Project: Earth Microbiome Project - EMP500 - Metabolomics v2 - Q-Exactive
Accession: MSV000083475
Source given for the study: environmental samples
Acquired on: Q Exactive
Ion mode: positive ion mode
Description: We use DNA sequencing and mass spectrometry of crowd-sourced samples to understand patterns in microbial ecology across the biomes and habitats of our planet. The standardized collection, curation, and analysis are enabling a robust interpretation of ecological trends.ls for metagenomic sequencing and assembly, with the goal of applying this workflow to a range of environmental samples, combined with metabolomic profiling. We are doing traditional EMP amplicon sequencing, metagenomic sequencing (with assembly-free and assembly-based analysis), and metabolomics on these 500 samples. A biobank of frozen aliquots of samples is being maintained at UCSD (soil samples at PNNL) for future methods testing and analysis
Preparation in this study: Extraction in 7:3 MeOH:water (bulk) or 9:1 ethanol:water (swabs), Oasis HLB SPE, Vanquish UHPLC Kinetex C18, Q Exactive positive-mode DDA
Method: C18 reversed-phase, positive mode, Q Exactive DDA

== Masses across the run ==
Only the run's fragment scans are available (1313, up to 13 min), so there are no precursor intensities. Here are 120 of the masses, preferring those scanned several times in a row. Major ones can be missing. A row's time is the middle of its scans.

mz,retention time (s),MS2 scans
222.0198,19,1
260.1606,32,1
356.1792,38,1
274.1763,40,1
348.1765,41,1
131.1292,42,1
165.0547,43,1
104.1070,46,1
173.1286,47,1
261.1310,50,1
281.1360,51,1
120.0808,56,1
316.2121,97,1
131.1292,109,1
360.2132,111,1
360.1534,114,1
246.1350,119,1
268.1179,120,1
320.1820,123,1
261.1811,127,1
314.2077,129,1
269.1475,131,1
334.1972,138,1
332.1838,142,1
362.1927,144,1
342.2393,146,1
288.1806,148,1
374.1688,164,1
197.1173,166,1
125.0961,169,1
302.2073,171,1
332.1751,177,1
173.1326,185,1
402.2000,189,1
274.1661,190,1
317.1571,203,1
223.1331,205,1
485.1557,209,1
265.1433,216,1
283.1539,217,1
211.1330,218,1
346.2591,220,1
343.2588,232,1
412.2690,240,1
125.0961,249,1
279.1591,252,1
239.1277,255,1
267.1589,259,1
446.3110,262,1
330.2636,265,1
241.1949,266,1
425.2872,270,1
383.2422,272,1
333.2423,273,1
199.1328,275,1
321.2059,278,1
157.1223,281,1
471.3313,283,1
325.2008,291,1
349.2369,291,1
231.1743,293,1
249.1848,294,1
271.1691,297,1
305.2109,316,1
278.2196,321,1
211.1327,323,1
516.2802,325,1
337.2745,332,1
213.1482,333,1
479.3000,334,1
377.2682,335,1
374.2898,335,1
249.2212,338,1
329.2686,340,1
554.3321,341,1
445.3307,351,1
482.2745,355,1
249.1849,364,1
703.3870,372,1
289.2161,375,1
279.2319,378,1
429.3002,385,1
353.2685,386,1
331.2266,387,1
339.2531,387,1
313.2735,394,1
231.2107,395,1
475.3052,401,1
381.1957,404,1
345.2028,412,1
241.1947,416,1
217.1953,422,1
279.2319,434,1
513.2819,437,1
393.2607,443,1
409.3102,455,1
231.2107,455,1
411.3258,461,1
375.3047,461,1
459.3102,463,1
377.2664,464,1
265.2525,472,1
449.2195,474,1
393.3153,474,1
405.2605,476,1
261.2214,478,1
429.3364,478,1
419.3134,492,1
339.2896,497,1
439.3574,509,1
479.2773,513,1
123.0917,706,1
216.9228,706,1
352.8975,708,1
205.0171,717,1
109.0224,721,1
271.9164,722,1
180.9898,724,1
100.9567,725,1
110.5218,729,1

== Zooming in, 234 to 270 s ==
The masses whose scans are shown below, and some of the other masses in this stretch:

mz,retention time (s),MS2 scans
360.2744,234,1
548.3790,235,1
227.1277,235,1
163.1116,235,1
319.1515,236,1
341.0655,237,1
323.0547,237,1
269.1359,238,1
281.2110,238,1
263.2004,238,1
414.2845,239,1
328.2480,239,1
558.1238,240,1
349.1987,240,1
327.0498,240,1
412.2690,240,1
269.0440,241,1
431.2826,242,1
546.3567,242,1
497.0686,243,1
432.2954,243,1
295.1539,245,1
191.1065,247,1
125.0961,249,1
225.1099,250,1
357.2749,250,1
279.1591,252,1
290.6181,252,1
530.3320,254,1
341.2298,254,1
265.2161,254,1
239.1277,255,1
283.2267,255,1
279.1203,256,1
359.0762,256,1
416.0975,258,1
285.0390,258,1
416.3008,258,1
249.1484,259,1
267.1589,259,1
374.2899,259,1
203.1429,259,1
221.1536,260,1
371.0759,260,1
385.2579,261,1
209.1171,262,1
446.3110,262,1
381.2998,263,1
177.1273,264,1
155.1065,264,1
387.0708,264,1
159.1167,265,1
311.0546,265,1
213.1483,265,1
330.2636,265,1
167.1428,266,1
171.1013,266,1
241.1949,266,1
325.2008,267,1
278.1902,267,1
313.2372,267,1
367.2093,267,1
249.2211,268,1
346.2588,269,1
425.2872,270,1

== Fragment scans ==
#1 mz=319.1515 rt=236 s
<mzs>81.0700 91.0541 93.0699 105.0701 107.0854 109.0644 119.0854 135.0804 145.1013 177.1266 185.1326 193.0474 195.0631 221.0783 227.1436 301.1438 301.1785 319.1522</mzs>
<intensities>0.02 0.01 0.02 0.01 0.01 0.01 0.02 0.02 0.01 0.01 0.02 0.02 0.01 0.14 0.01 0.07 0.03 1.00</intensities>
Ion formula probably C16H24NaO5+.
Annotated peaks: 319.1522 = C16H24NaO5+ (precursor) | 227.1436 = C16H19O+ | 221.0783 = C10H14NaO4+ | 195.0631 = C8H12NaO4+ | 193.0474 = C8H10NaO4+ | 185.1326 = C14H17+ | 177.1266 = C12H17O+ | 145.1013 = C11H13+ | 135.0804 = C9H11O+ | 119.0854 = C9H11+ | 109.0644 = C7H9O+ | 107.0854 = C8H11+ | 105.0701 = C8H9+ | 93.0699 = C7H9+ | 91.0541 = C7H7+ | 81.0700 = C6H9+

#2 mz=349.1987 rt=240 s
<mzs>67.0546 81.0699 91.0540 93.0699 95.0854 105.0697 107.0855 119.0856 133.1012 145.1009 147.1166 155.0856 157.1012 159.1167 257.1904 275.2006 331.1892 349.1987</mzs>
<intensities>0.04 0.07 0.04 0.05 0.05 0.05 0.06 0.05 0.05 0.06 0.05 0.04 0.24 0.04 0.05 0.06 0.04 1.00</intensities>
Ion formula probably C18H30NaO5+.
Annotated peaks: 349.1987 = C18H30NaO5+ (precursor) | 275.2006 = C18H27O2+ | 257.1904 = C18H25O+ | 159.1167 = C12H15+ | 157.1012 = C12H13+ | 155.0856 = C12H11+ | 145.1009 = C11H13+ | 119.0856 = C9H11+ | 107.0855 = C8H11+ | 105.0697 = C8H9+ | 95.0854 = C7H11+ | 93.0699 = C7H9+ | 91.0540 = C7H7+ | 81.0699 = C6H9+ | 67.0546 = C5H7+

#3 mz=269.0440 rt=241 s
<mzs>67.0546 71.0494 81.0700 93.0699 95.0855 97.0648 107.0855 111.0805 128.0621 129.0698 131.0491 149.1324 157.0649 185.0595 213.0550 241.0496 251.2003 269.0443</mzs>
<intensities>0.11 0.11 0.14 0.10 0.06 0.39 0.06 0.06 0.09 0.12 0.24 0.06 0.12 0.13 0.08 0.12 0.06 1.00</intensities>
Losses from the precursor: CO to 241.0496. Formula candidates: C15H9O5+, score 0.73. Top candidate: [M+H]+ of C15H8O5. If C15H9O5+: peaks explained: 241.0496 C14H9O4+, 213.0550 C13H9O3+, 185.0595 C12H9O2+.

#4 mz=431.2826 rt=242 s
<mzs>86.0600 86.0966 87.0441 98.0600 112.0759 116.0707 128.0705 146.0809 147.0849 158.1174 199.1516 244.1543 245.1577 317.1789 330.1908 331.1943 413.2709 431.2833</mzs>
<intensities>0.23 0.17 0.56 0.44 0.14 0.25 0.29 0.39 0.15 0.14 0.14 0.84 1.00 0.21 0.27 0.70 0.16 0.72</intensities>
Losses from the precursor: H2O to 413.2709. Low-mass fragments fit 158.1174 C8H16NO2+, 146.0809 C6H12NO3+, 128.0705 C6H10NO2+, 116.0707 C5H10NO2+, 112.0759 C6H10NO+, 98.0600 C5H8NO+, 87.0441 C4H7O2+, 86.0966 C5H12N+, 86.0600 C4H8NO+.

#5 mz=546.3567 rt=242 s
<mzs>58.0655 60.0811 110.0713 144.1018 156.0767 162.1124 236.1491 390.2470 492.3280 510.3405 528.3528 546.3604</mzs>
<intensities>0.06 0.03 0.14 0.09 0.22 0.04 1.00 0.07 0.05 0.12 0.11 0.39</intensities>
Low-mass fragments fit 156.0767 C6H10N3O2+, 144.1018 C7H14NO2+, 110.0713 C5H8N3+, 58.0655 C3H8N+.

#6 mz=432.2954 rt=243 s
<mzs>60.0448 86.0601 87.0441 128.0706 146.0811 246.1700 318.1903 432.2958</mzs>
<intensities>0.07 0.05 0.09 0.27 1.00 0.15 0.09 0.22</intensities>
Ion formula probably C22H42NO7+. This scan alone may not settle the call.
Annotated peaks: 432.2958 = C22H42NO7+ (precursor) | 318.1903 = C15H28NO6+ | 246.1700 = C12H24NO4+ | 146.0811 = C6H12NO3+ | 128.0706 = C6H10NO2+ | 87.0441 = C4H7O2+ | 86.0601 = C4H8NO+ | 60.0448 = C2H6NO+

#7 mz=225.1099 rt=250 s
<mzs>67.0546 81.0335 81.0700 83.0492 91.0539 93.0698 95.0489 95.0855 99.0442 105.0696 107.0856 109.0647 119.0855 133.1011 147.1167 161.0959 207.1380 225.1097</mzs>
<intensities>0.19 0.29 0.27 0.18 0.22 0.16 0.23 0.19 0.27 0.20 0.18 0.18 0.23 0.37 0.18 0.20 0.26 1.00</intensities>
C10H18NaO4+; most likely C10H18O4 as [M+Na]+. No structure assigned. Another ion of the same compound would help confirm this.
Annotated peaks: 225.1097 = C10H18NaO4+ (precursor) | 119.0855 = C9H11+ | 109.0647 = C7H9O+ | 107.0856 = C8H11+ | 105.0696 = C8H9+ | 99.0442 = C5H7O2+ | 95.0855 = C7H11+ | 95.0489 = C6H7O+ | 93.0698 = C7H9+ | 91.0539 = C7H7+ | 83.0492 = C5H7O+ | 81.0700 = C6H9+ | 81.0335 = C5H5O+ | 67.0546 = C5H7+

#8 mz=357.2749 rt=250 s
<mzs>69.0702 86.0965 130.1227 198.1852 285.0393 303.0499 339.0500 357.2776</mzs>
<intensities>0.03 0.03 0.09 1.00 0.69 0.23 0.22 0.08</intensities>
Ion formula probably C19H37N2O4+. Another ion of the same compound would help confirm this. Much of the strong signal is not assigned to this ion.

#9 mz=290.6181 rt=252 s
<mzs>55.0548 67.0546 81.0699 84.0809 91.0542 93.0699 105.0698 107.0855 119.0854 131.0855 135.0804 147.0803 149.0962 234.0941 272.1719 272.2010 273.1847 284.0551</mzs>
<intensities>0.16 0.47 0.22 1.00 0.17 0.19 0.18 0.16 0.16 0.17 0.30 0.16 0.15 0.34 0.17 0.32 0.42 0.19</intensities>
Low-mass fragments fit 84.0809 C5H10N+, 81.0699 C6H9+, 67.0546 C5H7+.

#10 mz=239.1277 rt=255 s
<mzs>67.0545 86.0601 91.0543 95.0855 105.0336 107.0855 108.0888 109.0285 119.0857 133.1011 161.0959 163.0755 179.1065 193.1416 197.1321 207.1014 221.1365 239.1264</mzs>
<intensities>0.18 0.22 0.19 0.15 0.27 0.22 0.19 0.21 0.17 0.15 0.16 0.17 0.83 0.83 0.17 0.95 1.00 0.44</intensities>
Ion formula probably C13H19O4+.
Annotated peaks: 239.1264 = C13H19O4+ (precursor) | 207.1014 = C12H15O3+ | 179.1065 = C11H15O2+ | 163.0755 = C10H11O2+ | 161.0959 = C11H13O+ | 119.0857 = C9H11+ | 109.0285 = C6H5O2+ | 107.0855 = C8H11+ | 105.0336 = C7H5O+ | 95.0855 = C7H11+ | 91.0543 = C7H7+ | 67.0545 = C5H7+
Chance of each structure for C13H18O4 [M+H]+: COC(=O)CCCC=CCC1=CC(O)CC1=O (0.07) | methyl 7-(3,5-dioxocyclopenten-1-yl)heptanoate, COC(=O)CCCCCCC1=CC(=O)CC1=O (0.03) | COC(=O)C1C(C(=O)OC)C2C3CCC(C3)C12 (0.03) | none of these (0.87)

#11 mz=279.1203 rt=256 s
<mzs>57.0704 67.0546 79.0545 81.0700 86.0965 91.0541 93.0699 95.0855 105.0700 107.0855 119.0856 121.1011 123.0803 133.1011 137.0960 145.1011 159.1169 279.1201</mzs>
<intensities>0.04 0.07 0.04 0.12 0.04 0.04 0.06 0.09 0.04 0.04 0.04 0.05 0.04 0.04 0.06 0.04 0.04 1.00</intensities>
Low-mass fragments fit 137.0960 C9H13O+, 123.0803 C8H11O+, 119.0856 C9H11+, 107.0855 C8H11+, 105.0700 C8H9+, 95.0855 C7H11+, 93.0699 C7H9+, 91.0541 C7H7+, 86.0965 C5H12N+, 81.0700 C6H9+, 79.0545 C6H7+, 67.0546 C5H7+.

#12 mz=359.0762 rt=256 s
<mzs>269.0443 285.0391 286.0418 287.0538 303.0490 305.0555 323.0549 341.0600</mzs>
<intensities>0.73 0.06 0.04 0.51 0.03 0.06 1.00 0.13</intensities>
C18H15O8+; most likely C18H14O8 as [M+H]+. No structure assigned.
Annotated peaks: 323.0549 = C18H11O6+ | 285.0391 = C15H9O6+ | 269.0443 = C15H9O5+

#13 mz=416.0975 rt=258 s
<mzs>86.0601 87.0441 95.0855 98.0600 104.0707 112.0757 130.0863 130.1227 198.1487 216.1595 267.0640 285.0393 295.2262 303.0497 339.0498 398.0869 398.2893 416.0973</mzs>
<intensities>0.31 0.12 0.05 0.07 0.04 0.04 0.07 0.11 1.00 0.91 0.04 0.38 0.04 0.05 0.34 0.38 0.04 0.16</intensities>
Composition C20H18NO9+; not identified further. This scan alone may not settle the call.

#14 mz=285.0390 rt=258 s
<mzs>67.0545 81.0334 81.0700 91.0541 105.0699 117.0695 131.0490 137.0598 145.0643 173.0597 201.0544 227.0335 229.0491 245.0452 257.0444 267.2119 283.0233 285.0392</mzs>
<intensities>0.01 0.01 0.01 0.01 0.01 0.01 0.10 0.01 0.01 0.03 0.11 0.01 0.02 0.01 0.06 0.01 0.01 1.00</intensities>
Losses from the precursor: CO to 257.0444. Formula candidates: C15H9O6+, score 0.84. Top candidate: [M+H]+ of C15H8O6. If C15H9O6+: fragments: 257.0444 C14H9O5+, 229.0491 C13H9O4+, 227.0335 C13H7O4+, 201.0544 C12H9O3+.

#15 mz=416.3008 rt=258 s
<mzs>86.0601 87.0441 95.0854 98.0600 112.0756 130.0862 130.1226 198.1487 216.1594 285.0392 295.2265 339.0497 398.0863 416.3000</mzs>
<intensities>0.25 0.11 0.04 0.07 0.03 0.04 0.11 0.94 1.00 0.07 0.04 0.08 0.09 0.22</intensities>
Composition C22H42NO6+; not identified further.
Annotated peaks: 416.3000 = C22H42NO6+ (precursor) | 216.1594 = C11H22NO3+ | 198.1487 = C11H20NO2+ | 130.1226 = C7H16NO+ | 130.0862 = C6H12NO2+ | 98.0600 = C5H8NO+ | 95.0854 = C7H11+ | 87.0441 = C4H7O2+ | 86.0601 = C4H8NO+

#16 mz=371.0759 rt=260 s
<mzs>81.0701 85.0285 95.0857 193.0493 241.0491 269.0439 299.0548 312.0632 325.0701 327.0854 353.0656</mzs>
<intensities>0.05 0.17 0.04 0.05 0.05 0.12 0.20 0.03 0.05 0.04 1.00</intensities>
Composition C19H15O8+; not identified further.
Annotated peaks: 353.0656 = C19H13O7+ | 325.0701 = C18H13O6+ | 299.0548 = C16H11O6+ | 269.0439 = C15H9O5+ | 241.0491 = C14H9O4+ | 193.0493 = C10H9O4+ | 85.0285 = C4H5O2+

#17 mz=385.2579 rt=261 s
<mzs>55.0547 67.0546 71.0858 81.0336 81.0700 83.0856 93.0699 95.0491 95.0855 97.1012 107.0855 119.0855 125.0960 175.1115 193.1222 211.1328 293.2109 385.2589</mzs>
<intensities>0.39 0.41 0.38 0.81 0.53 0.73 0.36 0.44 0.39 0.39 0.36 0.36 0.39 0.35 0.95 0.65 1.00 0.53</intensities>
Composition C21H37O6+; not identified further.
Annotated peaks: 385.2589 = C21H37O6+ (precursor) | 293.2109 = C18H29O3+ | 211.1328 = C12H19O3+ | 193.1222 = C12H17O2+ | 175.1115 = C12H15O+ | 125.0960 = C8H13O+ | 119.0855 = C9H11+ | 107.0855 = C8H11+ | 97.1012 = C7H13+ | 95.0855 = C7H11+ | 95.0491 = C6H7O+ | 93.0699 = C7H9+ | 83.0856 = C6H11+ | 81.0700 = C6H9+ | 81.0336 = C5H5O+ | 71.0858 = C5H11+ | 67.0546 = C5H7+ | 55.0547 = C4H7+

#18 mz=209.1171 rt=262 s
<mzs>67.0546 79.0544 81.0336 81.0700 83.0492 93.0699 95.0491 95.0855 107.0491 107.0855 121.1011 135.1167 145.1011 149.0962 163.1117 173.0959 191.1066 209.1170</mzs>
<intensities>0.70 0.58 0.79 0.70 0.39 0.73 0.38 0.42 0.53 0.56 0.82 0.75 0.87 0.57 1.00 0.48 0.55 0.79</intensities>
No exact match. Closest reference: 5-(6-Methyl-6-hydroxyheptyl)furan-2(5H)-one, CC(C)(O)CCCCCC1C=CC(=O)O1 ([M+H-H2O]+ 195.1380), shifted by +13.9793 (+O -H2). (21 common, 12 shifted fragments) Ion formula C12H17O3+. Treat the relationship as a lead only.
Annotated peaks: 209.1170 = C12H17O3+ (precursor) | 191.1066 = C12H15O2+ | 173.0959 = C12H13O+ | 163.1117 = C11H15O+ | 149.0962 = C10H13O+ | 107.0855 = C8H11+ | 107.0491 = C7H7O+ | 95.0855 = C7H11+ | 95.0491 = C6H7O+ | 93.0699 = C7H9+ | 83.0492 = C5H7O+ | 81.0700 = C6H9+ | 81.0336 = C5H5O+ | 79.0544 = C6H7+ | 67.0546 = C5H7+

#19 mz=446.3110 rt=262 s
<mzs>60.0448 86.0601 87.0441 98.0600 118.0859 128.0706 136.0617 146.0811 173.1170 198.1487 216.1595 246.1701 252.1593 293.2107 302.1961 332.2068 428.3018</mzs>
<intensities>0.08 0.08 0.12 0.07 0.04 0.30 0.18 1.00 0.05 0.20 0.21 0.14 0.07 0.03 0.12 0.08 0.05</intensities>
Ion formula probably C23H44NO7+.
Annotated peaks: 428.3018 = C23H42NO6+ | 332.2068 = C16H30NO6+ | 302.1961 = C15H28NO5+ | 246.1701 = C12H24NO4+ | 216.1595 = C11H22NO3+ | 198.1487 = C11H20NO2+ | 173.1170 = C9H17O3+ | 146.0811 = C6H12NO3+ | 128.0706 = C6H10NO2+ | 118.0859 = C5H12NO2+ | 98.0600 = C5H8NO+ | 87.0441 = C4H7O2+ | 86.0601 = C4H8NO+ | 60.0448 = C2H6NO+

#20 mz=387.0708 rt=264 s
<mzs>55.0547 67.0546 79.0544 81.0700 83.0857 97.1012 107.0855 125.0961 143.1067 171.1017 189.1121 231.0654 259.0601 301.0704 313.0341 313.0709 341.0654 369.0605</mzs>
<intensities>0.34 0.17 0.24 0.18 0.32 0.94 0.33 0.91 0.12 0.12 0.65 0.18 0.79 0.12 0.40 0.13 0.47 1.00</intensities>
Composition C19H15O9+; not identified further.
Annotated peaks: 369.0605 = C19H13O8+ | 341.0654 = C18H13O7+ | 313.0709 = C17H13O6+ | 313.0341 = C16H9O7+ | 301.0704 = C16H13O6+ | 259.0601 = C14H11O5+ | 231.0654 = C13H11O4+ | 79.0544 = C6H7+ | 67.0546 = C5H7+ | 55.0547 = C4H7+

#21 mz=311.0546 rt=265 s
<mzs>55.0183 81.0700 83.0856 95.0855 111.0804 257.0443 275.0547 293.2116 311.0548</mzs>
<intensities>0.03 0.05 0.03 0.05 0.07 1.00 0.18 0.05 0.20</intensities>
Ion formula probably C17H11O6+.
Annotated peaks: 311.0548 = C17H11O6+ (precursor) | 257.0443 = C14H9O5+

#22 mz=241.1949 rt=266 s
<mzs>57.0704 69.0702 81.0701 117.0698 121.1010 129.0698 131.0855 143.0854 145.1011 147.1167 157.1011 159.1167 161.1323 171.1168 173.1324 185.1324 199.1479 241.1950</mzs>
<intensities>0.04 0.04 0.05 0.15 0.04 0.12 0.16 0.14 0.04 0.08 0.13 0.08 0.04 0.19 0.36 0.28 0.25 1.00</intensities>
Composition C18H25+; not identified further.
Annotated peaks: 241.1950 = C18H25+ (precursor) | 199.1479 = C15H19+ | 185.1324 = C14H17+ | 173.1324 = C13H17+ | 171.1168 = C13H15+ | 161.1323 = C12H17+ | 159.1167 = C12H15+ | 157.1011 = C12H13+ | 145.1011 = C11H13+ | 143.0854 = C11H11+ | 131.0855 = C10H11+ | 129.0698 = C10H9+ | 117.0698 = C9H9+ | 81.0701 = C6H9+ | 69.0702 = C5H9+ | 57.0704 = C4H9+

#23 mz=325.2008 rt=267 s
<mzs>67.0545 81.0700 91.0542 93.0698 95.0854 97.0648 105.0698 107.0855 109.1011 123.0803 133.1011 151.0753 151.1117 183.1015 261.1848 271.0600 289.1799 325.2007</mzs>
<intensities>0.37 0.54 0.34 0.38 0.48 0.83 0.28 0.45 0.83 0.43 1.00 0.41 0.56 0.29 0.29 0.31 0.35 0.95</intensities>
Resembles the [M+H-2H2O]+ spectrum of FA 18:2;O3 (m/z 293.2111); the precursor differs by +O2. (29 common, 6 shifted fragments) That gives C18H29O5+. The link is tentative.
Annotated peaks: 325.2007 = C18H29O5+ (precursor) | 289.1799 = C18H25O3+ | 261.1848 = C17H25O2+ | 183.1015 = C10H15O3+ | 151.1117 = C10H15O+ | 151.0753 = C9H11O2+ | 123.0803 = C8H11O+ | 109.1011 = C8H13+ | 107.0855 = C8H11+ | 105.0698 = C8H9+ | 97.0648 = C6H9O+ | 95.0854 = C7H11+ | 93.0698 = C7H9+ | 91.0542 = C7H7+ | 81.0700 = C6H9+ | 67.0545 = C5H7+

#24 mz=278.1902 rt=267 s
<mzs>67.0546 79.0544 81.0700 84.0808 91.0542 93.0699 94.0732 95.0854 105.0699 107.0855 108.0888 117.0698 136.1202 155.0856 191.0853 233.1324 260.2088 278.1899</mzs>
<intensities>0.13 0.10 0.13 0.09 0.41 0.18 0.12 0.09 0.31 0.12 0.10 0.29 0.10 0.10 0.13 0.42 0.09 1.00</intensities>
Composition C20H24N+; not identified further.
Annotated peaks: 278.1899 = C20H24N+ (precursor) | 233.1324 = C18H17+ | 191.0853 = C15H11+ | 155.0856 = C12H11+ | 117.0698 = C9H9+ | 107.0855 = C8H11+ | 105.0699 = C8H9+ | 95.0854 = C7H11+ | 93.0699 = C7H9+ | 91.0542 = C7H7+ | 84.0808 = C5H10N+ | 81.0700 = C6H9+ | 79.0544 = C6H7+ | 67.0546 = C5H7+

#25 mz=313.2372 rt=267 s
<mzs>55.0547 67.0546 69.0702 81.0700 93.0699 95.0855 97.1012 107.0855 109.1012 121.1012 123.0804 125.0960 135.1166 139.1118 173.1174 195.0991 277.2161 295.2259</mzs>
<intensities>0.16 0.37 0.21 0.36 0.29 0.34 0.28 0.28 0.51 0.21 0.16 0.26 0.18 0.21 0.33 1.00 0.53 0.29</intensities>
Composition C18H33O4+; not identified further.
Annotated peaks: 295.2259 = C18H31O3+ | 277.2161 = C18H29O2+ | 173.1174 = C9H17O3+ | 139.1118 = C9H15O+ | 125.0960 = C8H13O+ | 123.0804 = C8H11O+ | 109.1012 = C8H13+ | 107.0855 = C8H11+ | 97.1012 = C7H13+ | 95.0855 = C7H11+ | 93.0699 = C7H9+ | 81.0700 = C6H9+ | 69.0702 = C5H9+ | 67.0546 = C5H7+ | 55.0547 = C4H7+

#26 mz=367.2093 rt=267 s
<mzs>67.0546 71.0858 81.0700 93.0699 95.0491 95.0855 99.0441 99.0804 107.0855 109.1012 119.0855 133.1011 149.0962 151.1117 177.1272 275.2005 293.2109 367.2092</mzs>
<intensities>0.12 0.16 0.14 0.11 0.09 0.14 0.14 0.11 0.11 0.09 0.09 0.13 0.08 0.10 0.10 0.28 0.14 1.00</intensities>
C18H32NaO6+; most likely C18H32O6 as [M+Na]+. No structure assigned.
Annotated peaks: 367.2092 = C18H32NaO6+ (precursor) | 293.2109 = C18H29O3+ | 275.2005 = C18H27O2+ | 177.1272 = C12H17O+ | 151.1117 = C10H15O+ | 149.0962 = C10H13O+ | 119.0855 = C9H11+ | 109.1012 = C8H13+ | 107.0855 = C8H11+ | 99.0804 = C6H11O+ | 99.0441 = C5H7O2+ | 95.0855 = C7H11+ | 95.0491 = C6H7O+ | 93.0699 = C7H9+ | 81.0700 = C6H9+ | 71.0858 = C5H11+ | 67.0546 = C5H7+

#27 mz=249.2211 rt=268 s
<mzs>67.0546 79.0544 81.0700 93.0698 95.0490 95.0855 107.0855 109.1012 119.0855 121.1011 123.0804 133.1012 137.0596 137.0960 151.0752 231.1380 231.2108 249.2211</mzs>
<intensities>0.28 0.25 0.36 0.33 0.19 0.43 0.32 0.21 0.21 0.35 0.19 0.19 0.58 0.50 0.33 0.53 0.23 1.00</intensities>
Composition C17H29O+; not identified further.
Annotated peaks: 249.2211 = C17H29O+ (precursor) | 231.2108 = C17H27+ | 137.0960 = C9H13O+ | 123.0804 = C8H11O+ | 119.0855 = C9H11+ | 109.1012 = C8H13+ | 107.0855 = C8H11+ | 95.0855 = C7H11+ | 95.0490 = C6H7O+ | 93.0698 = C7H9+ | 81.0700 = C6H9+ | 79.0544 = C6H7+ | 67.0546 = C5H7+

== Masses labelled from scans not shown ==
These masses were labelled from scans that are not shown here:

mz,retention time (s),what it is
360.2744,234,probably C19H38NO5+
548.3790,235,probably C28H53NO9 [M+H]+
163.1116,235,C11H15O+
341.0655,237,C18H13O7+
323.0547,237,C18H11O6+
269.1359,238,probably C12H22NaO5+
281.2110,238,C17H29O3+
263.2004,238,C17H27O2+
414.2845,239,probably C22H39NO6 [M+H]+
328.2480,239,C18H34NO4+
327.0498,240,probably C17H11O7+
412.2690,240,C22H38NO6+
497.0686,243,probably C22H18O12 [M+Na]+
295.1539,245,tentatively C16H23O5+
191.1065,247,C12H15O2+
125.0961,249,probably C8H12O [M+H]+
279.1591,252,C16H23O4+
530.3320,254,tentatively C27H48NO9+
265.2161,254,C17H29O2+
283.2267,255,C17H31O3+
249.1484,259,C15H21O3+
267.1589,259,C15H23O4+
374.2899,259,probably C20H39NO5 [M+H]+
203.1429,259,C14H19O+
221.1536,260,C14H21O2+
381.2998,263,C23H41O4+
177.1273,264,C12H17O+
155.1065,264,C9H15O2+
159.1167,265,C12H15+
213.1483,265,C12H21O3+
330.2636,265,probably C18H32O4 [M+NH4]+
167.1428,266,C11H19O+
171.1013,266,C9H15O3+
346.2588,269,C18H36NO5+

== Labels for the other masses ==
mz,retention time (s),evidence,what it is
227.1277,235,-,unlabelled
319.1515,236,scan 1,tentatively C16H24NaO5+
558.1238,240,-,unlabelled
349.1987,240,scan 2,tentatively C18H30NaO5+
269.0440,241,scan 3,unlabelled
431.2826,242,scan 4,unlabelled
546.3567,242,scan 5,unlabelled
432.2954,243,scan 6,tentatively C22H42NO7+
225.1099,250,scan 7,probably C10H18O4 [M+Na]+
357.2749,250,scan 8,tentatively C19H37N2O4+ (the spectrum may be mixed)
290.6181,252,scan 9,unlabelled
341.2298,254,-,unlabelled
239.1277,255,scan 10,tentatively C13H19O4+
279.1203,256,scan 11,unlabelled
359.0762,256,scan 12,probably C18H14O8 [M+H]+
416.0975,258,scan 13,probably C20H18NO9+
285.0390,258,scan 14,unlabelled
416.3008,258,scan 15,C22H42NO6+
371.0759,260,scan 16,C19H15O8+
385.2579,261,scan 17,C21H37O6+
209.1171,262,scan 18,C12H17O3+
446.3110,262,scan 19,tentatively C23H44NO7+
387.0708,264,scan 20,C19H15O9+
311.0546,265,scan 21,tentatively C17H11O6+
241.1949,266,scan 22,C18H25+
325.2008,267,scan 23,C18H29O5+
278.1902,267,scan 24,C20H24N+
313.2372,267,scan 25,C18H33O4+
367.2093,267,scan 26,probably C18H32O6 [M+Na]+
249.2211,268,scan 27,C17H29O+
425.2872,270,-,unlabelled